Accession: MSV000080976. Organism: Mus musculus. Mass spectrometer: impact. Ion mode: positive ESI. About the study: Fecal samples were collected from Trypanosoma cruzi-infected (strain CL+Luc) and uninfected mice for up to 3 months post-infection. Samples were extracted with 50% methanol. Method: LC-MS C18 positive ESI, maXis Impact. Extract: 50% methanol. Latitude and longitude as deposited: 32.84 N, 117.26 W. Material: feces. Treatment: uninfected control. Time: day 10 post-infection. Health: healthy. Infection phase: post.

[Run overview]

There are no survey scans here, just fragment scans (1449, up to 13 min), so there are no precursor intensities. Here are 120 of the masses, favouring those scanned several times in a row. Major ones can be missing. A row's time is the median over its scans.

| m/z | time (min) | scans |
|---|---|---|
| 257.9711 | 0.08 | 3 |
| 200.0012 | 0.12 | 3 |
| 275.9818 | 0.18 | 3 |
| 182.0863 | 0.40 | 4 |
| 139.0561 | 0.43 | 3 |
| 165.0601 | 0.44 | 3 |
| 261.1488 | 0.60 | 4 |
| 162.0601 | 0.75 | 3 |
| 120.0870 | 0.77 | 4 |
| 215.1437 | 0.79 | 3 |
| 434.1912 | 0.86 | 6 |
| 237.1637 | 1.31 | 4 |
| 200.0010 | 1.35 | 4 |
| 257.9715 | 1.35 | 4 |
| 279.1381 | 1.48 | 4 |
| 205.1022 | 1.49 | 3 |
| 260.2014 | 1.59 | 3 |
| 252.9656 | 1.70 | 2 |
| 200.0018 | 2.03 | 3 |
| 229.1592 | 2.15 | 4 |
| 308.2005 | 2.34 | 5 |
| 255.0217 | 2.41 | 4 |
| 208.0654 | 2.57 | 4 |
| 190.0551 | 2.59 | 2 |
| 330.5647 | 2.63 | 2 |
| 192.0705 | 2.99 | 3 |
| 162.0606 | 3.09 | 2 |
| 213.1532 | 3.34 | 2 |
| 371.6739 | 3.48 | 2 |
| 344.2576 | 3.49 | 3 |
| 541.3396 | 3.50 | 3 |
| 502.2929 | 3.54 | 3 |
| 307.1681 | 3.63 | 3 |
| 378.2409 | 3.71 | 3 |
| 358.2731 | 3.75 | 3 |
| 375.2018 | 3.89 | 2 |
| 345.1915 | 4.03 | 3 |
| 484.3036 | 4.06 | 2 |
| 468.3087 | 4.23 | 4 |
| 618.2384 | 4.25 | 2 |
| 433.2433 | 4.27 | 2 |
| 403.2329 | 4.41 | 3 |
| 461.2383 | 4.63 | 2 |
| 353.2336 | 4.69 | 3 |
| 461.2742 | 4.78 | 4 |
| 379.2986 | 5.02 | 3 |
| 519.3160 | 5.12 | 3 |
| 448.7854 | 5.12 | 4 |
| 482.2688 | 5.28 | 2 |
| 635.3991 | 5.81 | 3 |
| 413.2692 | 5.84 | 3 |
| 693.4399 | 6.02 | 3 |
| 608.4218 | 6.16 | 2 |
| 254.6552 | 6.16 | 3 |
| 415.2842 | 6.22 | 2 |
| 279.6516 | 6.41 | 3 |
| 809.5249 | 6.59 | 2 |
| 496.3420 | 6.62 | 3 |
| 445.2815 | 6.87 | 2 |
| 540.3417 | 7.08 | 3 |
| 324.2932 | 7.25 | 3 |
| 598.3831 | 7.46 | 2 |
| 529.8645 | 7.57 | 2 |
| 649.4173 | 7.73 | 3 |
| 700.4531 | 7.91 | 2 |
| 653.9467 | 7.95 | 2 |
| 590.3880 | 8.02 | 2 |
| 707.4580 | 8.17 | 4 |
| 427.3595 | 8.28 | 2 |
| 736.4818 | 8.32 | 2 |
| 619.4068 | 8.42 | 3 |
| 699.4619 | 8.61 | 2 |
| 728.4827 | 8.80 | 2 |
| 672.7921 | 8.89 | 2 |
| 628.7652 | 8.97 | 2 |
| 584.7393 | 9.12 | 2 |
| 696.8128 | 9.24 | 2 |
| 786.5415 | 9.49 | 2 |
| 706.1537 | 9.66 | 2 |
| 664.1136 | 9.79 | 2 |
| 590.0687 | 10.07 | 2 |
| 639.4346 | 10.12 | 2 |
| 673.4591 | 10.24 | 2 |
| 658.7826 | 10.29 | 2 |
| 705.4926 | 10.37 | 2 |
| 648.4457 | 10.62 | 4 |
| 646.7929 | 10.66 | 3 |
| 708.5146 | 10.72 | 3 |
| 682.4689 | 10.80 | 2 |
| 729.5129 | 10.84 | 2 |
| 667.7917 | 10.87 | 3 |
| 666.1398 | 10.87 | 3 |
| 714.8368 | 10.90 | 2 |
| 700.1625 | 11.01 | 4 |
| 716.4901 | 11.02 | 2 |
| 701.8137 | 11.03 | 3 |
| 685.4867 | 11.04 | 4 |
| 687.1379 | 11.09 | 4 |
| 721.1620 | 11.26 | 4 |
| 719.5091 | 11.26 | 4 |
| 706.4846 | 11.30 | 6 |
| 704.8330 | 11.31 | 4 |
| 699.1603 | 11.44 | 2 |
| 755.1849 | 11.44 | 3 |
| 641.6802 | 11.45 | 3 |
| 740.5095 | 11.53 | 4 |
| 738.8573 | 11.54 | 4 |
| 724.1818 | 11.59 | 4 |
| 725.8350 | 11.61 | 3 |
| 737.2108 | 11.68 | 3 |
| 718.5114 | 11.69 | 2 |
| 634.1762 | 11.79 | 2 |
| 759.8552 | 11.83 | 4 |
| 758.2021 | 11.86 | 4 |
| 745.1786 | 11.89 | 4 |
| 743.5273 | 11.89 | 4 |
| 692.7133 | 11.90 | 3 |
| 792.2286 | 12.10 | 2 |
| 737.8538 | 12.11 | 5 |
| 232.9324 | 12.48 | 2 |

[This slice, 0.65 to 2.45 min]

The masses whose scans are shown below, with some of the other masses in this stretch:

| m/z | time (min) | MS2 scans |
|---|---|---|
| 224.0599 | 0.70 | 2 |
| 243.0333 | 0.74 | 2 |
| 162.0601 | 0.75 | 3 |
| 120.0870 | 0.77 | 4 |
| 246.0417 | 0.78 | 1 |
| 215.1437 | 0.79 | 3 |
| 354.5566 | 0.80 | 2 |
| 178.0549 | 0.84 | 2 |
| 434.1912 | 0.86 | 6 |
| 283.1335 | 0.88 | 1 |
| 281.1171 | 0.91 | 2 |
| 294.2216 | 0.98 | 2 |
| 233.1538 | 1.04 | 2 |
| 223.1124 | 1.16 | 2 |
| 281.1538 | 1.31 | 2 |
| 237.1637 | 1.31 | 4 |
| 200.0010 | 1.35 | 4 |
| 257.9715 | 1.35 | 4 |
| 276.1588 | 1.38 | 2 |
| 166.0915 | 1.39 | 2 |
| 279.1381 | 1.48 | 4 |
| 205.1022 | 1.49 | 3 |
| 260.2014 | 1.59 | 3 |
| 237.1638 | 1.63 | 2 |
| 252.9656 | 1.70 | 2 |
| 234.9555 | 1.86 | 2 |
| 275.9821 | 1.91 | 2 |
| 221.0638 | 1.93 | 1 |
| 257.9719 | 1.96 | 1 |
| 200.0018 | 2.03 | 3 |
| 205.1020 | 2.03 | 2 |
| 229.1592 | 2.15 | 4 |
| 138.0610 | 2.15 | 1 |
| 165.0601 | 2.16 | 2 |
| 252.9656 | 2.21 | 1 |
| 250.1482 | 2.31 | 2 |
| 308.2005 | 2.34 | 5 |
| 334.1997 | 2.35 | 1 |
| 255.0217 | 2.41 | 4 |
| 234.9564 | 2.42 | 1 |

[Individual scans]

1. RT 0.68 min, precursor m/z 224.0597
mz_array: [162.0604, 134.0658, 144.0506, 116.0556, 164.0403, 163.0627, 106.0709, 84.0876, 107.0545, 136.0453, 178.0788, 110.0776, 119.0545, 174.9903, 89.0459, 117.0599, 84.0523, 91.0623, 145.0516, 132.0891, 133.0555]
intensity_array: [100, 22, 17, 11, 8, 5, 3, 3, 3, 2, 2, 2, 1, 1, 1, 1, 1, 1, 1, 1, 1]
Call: Best ion formula, uncertain: C7H14NO5S+. This ion alone may not settle the call. (p = 0.68).
Fragment ions:
162.0604 C6H12NO2S+ (loss of CH2O3)

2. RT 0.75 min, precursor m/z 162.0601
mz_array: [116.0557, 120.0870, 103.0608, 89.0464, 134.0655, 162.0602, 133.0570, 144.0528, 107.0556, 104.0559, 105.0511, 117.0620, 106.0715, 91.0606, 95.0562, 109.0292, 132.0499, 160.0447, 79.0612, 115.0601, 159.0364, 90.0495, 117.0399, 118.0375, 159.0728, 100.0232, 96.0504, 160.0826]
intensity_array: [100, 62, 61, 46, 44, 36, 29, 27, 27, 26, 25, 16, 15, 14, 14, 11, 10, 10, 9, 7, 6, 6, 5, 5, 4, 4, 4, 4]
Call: Best ion formula, uncertain: C6H12NO2S+. This scan alone may not settle the call.

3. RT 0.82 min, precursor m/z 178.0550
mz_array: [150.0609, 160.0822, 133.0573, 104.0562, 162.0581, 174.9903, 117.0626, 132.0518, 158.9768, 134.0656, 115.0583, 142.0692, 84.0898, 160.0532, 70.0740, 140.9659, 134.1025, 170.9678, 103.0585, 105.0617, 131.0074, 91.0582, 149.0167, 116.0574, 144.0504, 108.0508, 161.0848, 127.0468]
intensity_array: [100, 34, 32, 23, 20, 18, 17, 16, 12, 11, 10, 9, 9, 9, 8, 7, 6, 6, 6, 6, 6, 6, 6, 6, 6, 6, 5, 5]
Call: Best ion formula, uncertain: C6H12NO3S+. This scan alone may not settle the call.

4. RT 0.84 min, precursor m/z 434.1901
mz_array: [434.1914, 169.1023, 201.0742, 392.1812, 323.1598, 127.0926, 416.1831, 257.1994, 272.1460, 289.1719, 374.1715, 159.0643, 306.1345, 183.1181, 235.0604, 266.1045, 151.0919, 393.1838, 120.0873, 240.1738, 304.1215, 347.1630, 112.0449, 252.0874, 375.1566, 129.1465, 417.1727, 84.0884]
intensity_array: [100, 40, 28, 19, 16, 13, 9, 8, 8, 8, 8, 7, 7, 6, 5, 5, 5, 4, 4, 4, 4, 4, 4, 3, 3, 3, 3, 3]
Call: C17H32N5O4S2+; most likely C17H31N5O4S2 as [M+H]+. No structure assigned. This scan alone may not settle the call. (p = 0.80).
Fragment ions:
434.1914 C17H32N5O4S2+ precursor
416.1831 C17H30N5O3S2+ (loss of H2O)
392.1812 C15H30N5O3S2+ (loss of C2H2O)
375.1566 C15H27N4O3S2+ (loss of C2H5NO)
374.1715 C15H28N5O2S2+ (loss of C2H4O2)
323.1598 C12H27N4O2S2+
306.1345 C12H24N3O2S2+
289.1719 C12H25N4O2S+
266.1045 C14H20NS2+
257.1994 C12H25N4O2+
201.0742 C13H13S+
183.1181 C14H15+
169.1023 C13H13+
151.0919 C5H15N2OS+

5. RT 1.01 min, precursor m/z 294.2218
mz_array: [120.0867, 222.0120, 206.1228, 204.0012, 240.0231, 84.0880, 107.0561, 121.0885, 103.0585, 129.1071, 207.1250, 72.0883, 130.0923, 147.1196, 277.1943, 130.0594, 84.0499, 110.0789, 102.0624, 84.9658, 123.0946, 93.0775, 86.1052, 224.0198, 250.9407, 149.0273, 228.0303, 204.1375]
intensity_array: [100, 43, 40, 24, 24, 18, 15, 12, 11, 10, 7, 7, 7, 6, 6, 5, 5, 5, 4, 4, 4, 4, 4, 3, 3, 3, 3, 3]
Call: Best ion formula, uncertain: C16H28N3O2+. This scan alone may not settle the call. Much of the strong signal is not assigned to this ion.

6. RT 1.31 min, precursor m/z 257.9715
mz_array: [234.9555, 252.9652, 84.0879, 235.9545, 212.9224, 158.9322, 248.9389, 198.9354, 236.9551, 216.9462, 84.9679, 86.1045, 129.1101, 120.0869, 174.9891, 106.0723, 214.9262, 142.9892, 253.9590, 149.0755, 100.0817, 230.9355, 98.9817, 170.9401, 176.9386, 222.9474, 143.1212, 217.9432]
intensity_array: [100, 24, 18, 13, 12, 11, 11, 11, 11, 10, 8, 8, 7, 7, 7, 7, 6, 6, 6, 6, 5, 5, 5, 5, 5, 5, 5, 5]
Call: Reads as inorganic or metal-containing ion. (p = 0.80)

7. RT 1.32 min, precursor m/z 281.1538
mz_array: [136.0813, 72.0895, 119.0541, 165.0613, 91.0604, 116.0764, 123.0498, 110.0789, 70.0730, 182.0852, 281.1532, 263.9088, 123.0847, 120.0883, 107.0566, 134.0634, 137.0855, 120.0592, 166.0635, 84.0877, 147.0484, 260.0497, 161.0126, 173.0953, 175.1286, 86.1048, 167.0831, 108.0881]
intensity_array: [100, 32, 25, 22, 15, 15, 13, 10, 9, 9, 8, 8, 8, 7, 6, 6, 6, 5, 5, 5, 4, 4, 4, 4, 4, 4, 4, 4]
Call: C14H21N2O4+; most likely C14H20N2O4 as [M+H]+. No structure assigned. Much of the strong signal is not assigned to this ion.

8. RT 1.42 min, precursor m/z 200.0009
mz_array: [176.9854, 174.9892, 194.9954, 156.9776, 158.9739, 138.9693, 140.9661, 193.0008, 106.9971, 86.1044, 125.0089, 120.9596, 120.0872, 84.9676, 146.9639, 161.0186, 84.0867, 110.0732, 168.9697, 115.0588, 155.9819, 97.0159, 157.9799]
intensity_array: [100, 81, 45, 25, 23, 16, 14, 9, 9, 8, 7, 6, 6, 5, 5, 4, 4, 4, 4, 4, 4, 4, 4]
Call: Reads as inorganic or metal-containing ion. (p = 0.80)

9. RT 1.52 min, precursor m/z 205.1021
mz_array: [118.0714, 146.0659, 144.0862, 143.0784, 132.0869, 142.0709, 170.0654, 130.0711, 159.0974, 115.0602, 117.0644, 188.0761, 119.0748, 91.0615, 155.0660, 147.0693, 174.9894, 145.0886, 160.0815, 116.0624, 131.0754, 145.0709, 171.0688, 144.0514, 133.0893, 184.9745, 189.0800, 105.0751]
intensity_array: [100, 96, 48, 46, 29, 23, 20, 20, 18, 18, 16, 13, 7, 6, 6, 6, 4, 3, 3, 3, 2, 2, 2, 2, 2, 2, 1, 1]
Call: Precursor loses NH3 to 188.0761, H2O + NH3 to 170.0654, CH2O2 to 159.0974, C2H5NO2 to 130.0711.

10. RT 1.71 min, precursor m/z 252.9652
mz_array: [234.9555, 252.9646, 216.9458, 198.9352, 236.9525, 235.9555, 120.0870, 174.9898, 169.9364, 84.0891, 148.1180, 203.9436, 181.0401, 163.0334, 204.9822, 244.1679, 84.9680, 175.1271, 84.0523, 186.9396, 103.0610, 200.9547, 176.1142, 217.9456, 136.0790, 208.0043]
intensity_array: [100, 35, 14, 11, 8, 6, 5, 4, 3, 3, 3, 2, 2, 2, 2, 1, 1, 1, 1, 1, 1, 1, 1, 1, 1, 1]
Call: Reads as inorganic or metal-containing ion. (p = 0.80)

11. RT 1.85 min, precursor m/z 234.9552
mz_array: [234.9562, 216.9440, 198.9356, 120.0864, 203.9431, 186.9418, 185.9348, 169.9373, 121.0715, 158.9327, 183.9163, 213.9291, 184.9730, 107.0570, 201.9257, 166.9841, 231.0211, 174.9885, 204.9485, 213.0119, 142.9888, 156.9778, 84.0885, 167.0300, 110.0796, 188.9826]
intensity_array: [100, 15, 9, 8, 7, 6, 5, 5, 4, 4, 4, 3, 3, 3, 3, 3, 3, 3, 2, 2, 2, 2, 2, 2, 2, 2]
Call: Reads as inorganic or metal-containing ion. (p = 0.80)

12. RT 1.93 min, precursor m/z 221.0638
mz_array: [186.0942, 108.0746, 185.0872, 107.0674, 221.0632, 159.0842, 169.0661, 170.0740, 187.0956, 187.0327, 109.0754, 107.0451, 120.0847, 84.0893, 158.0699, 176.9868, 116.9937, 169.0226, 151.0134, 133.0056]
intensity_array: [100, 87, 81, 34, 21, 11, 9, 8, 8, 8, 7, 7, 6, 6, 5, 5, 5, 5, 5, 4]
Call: Best ion formula, uncertain: C9H15Cl2N2+. Much of the strong signal is not assigned to this ion.

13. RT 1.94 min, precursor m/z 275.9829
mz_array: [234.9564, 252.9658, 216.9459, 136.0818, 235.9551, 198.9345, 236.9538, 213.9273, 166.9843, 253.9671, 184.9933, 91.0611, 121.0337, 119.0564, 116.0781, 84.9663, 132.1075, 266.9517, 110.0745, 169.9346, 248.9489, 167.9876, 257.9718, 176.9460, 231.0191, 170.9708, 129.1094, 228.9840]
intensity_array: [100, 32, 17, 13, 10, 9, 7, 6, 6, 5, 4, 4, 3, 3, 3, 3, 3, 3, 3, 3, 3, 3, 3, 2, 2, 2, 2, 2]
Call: Reads as inorganic or metal-containing ion. (p = 0.80)

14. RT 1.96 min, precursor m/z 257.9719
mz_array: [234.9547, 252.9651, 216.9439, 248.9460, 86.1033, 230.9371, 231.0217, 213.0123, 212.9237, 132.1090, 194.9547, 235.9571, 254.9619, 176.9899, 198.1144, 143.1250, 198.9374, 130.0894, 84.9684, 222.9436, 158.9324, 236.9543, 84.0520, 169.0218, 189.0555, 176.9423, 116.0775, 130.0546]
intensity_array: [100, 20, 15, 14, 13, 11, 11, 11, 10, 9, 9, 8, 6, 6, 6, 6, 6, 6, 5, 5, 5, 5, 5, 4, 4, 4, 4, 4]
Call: Reads as inorganic or metal-containing ion. (p = 0.80)

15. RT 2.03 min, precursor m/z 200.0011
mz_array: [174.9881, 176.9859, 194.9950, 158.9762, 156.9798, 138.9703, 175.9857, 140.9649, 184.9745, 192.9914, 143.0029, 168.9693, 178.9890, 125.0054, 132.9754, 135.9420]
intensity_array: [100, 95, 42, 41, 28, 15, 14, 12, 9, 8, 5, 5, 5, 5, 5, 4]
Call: Reads as inorganic or metal-containing ion. (p = 0.80)

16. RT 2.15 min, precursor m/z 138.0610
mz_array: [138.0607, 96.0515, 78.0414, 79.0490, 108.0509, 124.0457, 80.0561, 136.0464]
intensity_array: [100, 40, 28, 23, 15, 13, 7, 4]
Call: Precursor loses CH2O to 108.0509, C2H2O to 96.0515.

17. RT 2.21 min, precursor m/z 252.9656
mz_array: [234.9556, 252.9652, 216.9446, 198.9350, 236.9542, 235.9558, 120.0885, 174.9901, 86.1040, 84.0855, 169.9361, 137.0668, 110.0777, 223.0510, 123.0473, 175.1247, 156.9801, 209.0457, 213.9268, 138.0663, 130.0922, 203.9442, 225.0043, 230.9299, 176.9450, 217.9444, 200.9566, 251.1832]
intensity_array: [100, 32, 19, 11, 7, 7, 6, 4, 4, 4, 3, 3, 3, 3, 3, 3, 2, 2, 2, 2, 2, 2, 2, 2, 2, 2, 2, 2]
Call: Reads as inorganic or metal-containing ion. (p = 0.80)

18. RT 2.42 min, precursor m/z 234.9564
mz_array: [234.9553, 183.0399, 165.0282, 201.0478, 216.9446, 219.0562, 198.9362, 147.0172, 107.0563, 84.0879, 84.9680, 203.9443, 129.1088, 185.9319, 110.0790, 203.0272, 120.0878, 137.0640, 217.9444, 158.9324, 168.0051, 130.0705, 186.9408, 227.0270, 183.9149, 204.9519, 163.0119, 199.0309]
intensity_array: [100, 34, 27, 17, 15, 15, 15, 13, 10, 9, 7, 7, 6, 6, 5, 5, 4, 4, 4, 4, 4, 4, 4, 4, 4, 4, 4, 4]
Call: Reads as inorganic or metal-containing ion. This scan alone may not settle the call. (p = 0.76)

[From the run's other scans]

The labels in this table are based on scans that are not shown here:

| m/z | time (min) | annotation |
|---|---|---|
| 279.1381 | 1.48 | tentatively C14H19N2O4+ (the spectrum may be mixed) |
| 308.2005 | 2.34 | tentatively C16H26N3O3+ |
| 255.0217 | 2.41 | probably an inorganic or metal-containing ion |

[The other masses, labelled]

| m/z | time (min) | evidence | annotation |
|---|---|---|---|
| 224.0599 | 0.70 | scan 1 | tentatively C7H14NO5S+ |
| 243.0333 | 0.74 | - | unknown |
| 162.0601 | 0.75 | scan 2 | tentatively C6H12NO2S+ |
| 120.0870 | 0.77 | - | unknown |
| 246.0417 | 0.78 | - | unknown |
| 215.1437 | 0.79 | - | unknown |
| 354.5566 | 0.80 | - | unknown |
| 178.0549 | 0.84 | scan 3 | tentatively C6H12NO3S+ |
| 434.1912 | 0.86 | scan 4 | probably C17H31N5O4S2 [M+H]+ |
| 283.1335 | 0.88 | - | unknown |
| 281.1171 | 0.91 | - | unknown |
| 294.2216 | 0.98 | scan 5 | tentatively C16H28N3O2+ (the spectrum may be mixed) |
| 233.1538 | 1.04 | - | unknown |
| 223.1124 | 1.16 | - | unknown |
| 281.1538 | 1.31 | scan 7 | probably C14H20N2O4 [M+H]+ (the spectrum may be mixed) |
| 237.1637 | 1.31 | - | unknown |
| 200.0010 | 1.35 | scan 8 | probably an inorganic or metal-containing ion |
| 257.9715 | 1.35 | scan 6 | probably an inorganic or metal-containing ion |
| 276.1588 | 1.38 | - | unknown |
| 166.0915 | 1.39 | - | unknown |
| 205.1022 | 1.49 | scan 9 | unknown |
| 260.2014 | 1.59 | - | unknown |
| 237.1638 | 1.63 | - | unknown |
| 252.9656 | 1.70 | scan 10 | probably an inorganic or metal-containing ion |
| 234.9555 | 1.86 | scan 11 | probably an inorganic or metal-containing ion |
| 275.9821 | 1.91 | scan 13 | probably an inorganic or metal-containing ion |
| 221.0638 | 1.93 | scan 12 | tentatively C9H15Cl2N2+ (the spectrum may be mixed) |
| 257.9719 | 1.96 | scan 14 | probably an inorganic or metal-containing ion |
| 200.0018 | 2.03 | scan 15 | probably an inorganic or metal-containing ion |
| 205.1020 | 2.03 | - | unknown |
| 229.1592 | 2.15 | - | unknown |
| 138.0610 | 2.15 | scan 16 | unknown |
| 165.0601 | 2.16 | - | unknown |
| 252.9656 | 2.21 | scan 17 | probably an inorganic or metal-containing ion |
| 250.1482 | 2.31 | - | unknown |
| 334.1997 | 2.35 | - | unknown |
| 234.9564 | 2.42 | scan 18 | probably an inorganic or metal-containing ion |